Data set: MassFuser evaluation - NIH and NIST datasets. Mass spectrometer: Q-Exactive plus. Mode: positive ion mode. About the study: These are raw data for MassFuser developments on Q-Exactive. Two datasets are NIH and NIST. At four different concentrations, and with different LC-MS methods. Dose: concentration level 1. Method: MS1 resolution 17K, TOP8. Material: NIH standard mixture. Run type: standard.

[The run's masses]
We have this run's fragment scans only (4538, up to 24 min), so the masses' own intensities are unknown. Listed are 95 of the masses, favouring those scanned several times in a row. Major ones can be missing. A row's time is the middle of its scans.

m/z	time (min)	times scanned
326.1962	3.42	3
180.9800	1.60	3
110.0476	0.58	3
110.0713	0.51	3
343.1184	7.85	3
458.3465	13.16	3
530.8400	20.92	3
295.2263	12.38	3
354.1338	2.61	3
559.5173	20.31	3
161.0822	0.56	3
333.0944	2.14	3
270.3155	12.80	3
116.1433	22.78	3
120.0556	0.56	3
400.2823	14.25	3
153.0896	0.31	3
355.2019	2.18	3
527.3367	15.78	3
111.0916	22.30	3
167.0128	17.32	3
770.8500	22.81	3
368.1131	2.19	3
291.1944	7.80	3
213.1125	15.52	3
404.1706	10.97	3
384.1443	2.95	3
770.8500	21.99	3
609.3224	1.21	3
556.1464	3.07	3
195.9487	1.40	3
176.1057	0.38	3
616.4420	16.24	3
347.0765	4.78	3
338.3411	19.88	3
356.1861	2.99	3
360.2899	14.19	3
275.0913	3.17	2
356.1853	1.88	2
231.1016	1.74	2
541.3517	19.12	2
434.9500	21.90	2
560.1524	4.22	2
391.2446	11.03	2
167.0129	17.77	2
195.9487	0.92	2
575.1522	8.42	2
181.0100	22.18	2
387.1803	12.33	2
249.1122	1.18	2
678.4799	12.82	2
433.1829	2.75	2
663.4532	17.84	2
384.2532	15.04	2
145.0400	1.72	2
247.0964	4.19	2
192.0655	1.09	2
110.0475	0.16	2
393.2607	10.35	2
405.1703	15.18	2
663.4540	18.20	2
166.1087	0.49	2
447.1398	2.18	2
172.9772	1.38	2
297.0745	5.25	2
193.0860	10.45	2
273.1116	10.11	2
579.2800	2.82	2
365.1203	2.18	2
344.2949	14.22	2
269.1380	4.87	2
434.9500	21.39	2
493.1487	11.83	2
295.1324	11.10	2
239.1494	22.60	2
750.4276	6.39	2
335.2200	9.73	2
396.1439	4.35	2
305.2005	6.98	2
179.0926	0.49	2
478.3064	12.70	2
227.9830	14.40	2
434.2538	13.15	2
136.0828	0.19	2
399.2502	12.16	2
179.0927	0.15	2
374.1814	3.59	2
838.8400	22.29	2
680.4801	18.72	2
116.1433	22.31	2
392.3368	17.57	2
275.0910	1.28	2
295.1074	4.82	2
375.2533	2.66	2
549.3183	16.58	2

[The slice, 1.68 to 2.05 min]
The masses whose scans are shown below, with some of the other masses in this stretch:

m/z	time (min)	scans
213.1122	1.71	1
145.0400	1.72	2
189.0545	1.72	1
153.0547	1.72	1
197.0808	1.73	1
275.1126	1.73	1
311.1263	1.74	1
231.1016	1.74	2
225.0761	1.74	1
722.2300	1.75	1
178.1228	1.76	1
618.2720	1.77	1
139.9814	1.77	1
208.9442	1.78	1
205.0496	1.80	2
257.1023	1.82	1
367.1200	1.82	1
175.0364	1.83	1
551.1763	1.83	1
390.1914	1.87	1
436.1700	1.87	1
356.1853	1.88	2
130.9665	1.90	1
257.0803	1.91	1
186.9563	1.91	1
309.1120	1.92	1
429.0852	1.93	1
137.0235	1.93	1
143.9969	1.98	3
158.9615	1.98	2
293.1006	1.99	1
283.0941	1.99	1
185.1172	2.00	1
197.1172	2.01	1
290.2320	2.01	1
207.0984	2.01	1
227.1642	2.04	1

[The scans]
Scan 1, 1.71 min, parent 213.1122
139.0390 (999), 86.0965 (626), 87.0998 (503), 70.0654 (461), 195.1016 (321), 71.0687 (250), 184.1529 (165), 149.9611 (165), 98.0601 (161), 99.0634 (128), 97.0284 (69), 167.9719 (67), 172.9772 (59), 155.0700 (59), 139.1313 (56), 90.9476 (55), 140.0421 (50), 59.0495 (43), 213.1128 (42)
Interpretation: Losses from the precursor: H2O to 195.1016. Small ions: 139.0390 C7H7O3+, 97.0284 C5H5O2+, 70.0654 C4H8N+. Commonly read as 70.0654 (proline immonium), though other structures fit. Formula: undetermined. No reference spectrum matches.

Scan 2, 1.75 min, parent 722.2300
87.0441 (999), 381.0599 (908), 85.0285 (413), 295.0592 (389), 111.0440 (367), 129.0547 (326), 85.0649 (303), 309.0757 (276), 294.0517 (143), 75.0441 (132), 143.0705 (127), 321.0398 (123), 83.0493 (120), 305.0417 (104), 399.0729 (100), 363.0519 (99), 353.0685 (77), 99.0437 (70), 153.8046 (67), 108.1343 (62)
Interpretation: Formula candidates: C33H40NO17+ 0.54. Top candidate: [M+NH4]+ of C33H36O17. Assuming C33H40NO17+: assigned ions: 399.0729 C20H15O9+, 381.0599 C20H13O8+, 309.0757 C18H13O5+, 295.0592 C17H11O5+, 143.0705 C7H11O3+, 129.0547 C6H9O3+, 111.0440 C6H7O2+, 99.0437 C5H7O2+, 87.0441 C4H7O2+, 85.0649 C5H9O+, 85.0285 C4H5O2+, 83.0493 C5H7O+, 75.0441 C3H7O2+. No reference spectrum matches.

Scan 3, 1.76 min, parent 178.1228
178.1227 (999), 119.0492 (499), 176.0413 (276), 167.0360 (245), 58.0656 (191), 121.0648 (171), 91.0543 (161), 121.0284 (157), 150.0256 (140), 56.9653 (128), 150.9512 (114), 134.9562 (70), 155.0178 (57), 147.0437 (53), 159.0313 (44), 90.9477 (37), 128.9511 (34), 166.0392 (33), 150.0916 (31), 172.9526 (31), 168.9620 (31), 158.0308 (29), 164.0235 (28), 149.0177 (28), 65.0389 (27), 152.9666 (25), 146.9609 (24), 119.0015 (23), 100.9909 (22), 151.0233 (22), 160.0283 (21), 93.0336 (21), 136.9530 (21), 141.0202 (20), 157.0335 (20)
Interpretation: Ion C11H16NO+, likely [M+H]+ of C11H15NO; structure open.

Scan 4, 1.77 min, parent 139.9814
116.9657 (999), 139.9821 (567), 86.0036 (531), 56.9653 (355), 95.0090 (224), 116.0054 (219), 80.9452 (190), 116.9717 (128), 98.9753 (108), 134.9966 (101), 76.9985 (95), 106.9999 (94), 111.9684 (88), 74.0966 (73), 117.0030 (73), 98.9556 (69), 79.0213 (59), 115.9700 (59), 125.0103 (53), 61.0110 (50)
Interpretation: Reads as inorganic or metal-containing ion. A better scan would help confirm this. (p = 0.61)

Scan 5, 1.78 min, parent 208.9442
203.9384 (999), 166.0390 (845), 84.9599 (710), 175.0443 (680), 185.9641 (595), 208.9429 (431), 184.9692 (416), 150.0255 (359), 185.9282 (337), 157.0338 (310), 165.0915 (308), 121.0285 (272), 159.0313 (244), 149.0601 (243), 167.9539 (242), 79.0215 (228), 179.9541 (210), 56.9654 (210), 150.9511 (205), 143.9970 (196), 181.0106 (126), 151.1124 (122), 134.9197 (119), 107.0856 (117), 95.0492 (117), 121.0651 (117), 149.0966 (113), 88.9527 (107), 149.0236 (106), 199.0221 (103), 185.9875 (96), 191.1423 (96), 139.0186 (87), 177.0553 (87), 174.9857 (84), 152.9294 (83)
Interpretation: Reads as inorganic or metal-containing ion. A better scan would help confirm this. (p = 0.78)

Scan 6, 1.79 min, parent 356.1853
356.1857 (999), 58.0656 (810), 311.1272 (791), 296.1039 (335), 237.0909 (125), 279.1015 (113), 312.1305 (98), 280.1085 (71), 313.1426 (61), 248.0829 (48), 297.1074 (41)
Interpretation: Ion C21H26NO4+, likely [M]+ of C21H26NO4; structure open. (p = 0.97). Likely class: Aporphines.
Peak formulas, by exact mass:
- 58.0656 C3H8N+
- 237.0909 C16H13O2+
- 279.1015 C18H15O3+
- 296.1039 C18H16O4+•
- 311.1272 C19H19O4+ (loss of C2H7N)
- 313.1426 C19H21O4+ (loss of C2H5N)
- 356.1857 C21H26NO4+ precursor
Candidates for C21H26NO4 [M]+, with the chance of each:
- Xanthoplanine, COc1cc2c(cc1O)CC1c3c(cc(OC)c(OC)c3-2)CC[N+]1(C)C (21%)
- Menisperine, COc1ccc2c(c1O)-c1c(OC)c(OC)cc3c1C(C2)[N+](C)(C)CC3 (16%)
- COc1cc2c(cc1OC)-c1c(O)c(OC)cc3c1C(C2)[N+](C)(C)CC3 (6%)
- N-Methylcorydine, COc1cc2c3c(c1O)-c1c(ccc(OC)c1OC)CC3[N+](C)(C)CC2 (6%)
- COc1ccc2c(c1O)-c1c(OC)c(OC)cc3c1C(C2)C[N+](C)(C)C3 (3%)
- none of these (48%)

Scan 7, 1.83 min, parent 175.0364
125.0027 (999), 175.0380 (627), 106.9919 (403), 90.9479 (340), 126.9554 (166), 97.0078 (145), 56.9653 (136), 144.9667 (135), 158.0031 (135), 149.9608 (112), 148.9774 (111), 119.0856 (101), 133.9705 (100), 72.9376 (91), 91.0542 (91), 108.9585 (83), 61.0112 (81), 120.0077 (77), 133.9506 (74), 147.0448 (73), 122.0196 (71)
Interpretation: Composition C8H8NaO3+; not identified further. Another ion of the same compound would help confirm this. Much of the strong signal is not assigned to this ion.

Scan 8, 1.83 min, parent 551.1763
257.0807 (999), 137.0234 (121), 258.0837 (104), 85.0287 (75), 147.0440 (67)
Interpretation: Ion C26H31O13+, likely [M+H]+ of C26H30O13; structure open. (p = 0.98). Likely class: Flavonoids.
Peak formulas, by exact mass:
- 85.0287 C4H5O2+
- 137.0234 C7H5O3+
- 147.0440 C9H7O2+
- 257.0807 C15H13O4+
Candidates for C26H30O13 [M+H]+, with the chance of each:
- Neoliquiritin 2''-apioside, O=C1CC(c2ccc(O)cc2)Oc2cc(OC3OC(CO)C(O)C(O)C3OC3OCC(O)(CO)C3O)ccc21 (26%)
- Liquiritin apioside, O=C1CC(c2ccc(OC3OC(CO)C(O)C(O)C3OC3OCC(O)(CO)C3O)cc2)Oc2cc(O)ccc21 (16%)
- Isoliquiritin apioside, O=C(C=Cc1ccc(OC2OC(CO)C(O)C(O)C2OC2OCC(O)(CO)C2O)cc1)c1ccc(O)cc1O (9%)
- Liguiritigenin-7-O-apiosyl-4'-O-glucoside, O=C1CC(c2ccc(OC3OC(CO)C(O)C(O)C3O)cc2)Oc2cc(OC3OCC(O)(CO)C3O)ccc21 (5%)
- none of these (44%)

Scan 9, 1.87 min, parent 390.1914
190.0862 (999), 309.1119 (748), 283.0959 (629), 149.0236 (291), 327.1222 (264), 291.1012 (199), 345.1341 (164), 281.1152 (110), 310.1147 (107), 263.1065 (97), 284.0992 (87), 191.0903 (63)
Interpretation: Ion formula probably C21H28NO6+. (p = 0.86).
Peak formulas, by exact mass:
- 149.0236 C8H5O3+
- 190.0862 C11H12NO2+
- 263.1065 C18H15O2+
- 291.1012 C19H15O3+
- 309.1119 C19H17O4+
- 327.1222 C19H19O5+
- 345.1341 C19H21O6+ (loss of C2H7N)

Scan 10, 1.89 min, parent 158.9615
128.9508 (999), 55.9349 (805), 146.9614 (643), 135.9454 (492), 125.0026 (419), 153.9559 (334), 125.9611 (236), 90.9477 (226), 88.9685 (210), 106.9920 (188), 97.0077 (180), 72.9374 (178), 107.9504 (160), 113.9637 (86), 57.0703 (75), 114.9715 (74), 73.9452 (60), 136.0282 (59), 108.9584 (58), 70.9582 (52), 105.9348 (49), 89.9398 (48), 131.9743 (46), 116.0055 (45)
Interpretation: Reads as salt cluster ion. (p = 0.80)

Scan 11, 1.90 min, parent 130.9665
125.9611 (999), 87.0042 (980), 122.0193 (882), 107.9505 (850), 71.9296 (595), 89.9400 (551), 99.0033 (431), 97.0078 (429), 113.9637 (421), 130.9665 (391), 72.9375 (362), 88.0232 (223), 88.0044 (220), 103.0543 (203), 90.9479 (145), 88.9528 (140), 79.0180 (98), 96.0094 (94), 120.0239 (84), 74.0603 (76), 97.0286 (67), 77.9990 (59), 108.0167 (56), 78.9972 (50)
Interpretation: Reads as iron adduct ion (FeC2H5NO2+). (p = 0.97)

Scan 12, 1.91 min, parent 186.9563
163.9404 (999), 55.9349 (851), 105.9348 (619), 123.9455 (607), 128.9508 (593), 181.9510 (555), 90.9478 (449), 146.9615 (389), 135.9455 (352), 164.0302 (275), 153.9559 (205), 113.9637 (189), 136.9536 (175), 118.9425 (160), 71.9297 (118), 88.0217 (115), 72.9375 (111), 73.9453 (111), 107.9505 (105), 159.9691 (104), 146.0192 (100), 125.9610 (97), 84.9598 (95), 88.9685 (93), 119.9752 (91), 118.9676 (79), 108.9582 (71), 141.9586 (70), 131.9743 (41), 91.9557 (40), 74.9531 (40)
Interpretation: Reads as inorganic or metal-containing ion. (p = 0.80)

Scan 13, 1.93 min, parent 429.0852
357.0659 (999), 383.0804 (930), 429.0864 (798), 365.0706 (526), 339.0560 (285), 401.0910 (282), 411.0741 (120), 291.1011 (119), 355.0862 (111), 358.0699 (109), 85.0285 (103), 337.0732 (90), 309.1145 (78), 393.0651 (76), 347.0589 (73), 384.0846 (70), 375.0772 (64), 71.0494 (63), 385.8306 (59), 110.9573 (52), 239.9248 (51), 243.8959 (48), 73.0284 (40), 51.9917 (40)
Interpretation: Losses from the precursor: H2O to 411.0741, CO to 401.0910, CH2O2 to 383.0804, CH2O2 + H2O to 365.0706. Small ions: 85.0285 C4H5O2+, 71.0494 C4H7O+. Formula: undetermined. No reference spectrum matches.

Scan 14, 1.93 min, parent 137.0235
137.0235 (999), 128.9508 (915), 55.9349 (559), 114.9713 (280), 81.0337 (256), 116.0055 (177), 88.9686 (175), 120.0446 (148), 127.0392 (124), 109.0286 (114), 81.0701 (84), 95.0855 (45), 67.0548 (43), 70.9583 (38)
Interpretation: Reads as inorganic or metal-containing ion. (p = 0.80)

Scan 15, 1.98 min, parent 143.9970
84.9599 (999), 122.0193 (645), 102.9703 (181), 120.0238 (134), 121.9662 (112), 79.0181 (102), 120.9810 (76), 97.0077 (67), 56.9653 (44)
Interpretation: Reads as inorganic or metal-containing ion. A better scan would help confirm this. (p = 0.78)

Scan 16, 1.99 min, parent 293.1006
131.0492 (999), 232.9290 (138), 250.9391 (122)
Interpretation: Formula: undetermined. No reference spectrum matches.

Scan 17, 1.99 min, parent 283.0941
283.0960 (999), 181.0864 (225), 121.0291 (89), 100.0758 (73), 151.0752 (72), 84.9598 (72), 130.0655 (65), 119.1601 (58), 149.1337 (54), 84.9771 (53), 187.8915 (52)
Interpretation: Small ions: 130.0655 C9H8N+, 100.0758 C5H10NO+. Commonly read as 130.0655 (indole methylene), though other structures fit. Formula: undetermined. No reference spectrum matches.

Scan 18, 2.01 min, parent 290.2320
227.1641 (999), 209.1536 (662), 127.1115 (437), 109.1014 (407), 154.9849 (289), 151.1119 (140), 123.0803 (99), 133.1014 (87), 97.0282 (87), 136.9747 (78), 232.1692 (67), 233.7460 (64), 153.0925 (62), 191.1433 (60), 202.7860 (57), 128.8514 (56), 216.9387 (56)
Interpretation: Ion formula probably C15H32NO4+. (p = 0.85).
Peak formulas, by exact mass:
- 97.0282 C5H5O2+
- 109.1014 C8H13+
- 123.0803 C8H11O+
- 127.1115 C8H15O+
- 133.1014 C10H13+
- 151.1119 C10H15O+
- 191.1433 C13H19O+
- 209.1536 C13H21O2+
- 227.1641 C13H23O3+

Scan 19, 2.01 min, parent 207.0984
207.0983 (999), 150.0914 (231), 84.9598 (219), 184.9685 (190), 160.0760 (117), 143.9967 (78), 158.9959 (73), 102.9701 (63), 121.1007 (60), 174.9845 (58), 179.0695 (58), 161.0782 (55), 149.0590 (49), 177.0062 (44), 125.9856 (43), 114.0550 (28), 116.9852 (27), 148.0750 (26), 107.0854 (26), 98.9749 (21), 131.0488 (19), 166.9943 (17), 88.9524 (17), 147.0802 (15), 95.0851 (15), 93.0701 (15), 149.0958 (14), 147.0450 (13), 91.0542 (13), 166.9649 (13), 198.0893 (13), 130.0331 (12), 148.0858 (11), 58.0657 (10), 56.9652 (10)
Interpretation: Ion formula probably C10H16NaO3+. Another ion of the same compound would help confirm this.

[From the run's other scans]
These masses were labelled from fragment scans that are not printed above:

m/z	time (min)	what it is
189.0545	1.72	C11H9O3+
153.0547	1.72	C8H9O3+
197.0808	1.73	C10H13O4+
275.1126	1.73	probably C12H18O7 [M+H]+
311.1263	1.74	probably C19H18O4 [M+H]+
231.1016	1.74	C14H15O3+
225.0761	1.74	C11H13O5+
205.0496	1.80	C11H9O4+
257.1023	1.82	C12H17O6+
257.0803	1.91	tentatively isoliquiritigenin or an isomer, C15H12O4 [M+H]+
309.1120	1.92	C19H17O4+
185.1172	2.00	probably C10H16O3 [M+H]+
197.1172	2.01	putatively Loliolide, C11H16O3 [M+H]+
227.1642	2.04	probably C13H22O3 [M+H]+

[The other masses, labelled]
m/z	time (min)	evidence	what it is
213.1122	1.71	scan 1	unknown
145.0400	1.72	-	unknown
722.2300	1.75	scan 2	unknown
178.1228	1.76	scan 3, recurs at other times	probably C11H15NO [M+H]+ (perhaps background, or a peak's tail)
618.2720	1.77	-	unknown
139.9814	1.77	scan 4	probably an inorganic or metal-containing ion
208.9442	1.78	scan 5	probably an inorganic or metal-containing ion
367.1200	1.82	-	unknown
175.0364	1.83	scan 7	probably C8H8NaO3+ (the spectrum may be mixed)
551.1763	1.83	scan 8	probably C26H30O13 [M+H]+
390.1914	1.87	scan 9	tentatively C21H28NO6+
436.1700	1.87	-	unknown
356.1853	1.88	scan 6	probably C21H26NO4 [M]+
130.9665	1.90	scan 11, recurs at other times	probably an iron adduct ion (perhaps background, or a peak's tail)
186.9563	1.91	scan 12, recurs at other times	probably an inorganic or metal-containing ion (perhaps background, or a peak's tail)
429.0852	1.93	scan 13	unknown
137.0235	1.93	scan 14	probably an inorganic or metal-containing ion
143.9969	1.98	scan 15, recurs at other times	probably an inorganic or metal-containing ion (perhaps background, or a peak's tail)
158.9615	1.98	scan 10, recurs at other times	probably a salt cluster ion (perhaps background, or a peak's tail)
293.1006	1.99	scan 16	unknown
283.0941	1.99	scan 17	unknown
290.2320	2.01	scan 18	tentatively C15H32NO4+
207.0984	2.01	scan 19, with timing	probably [M+Na]+ of the molecule that gives 185.1172 (C10H16O3)

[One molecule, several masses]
- At 2.00 min, 2 masses probably come from one molecule, C10H16O3: 185.1172 [M+H]+ and 207.0984 [M+Na]+.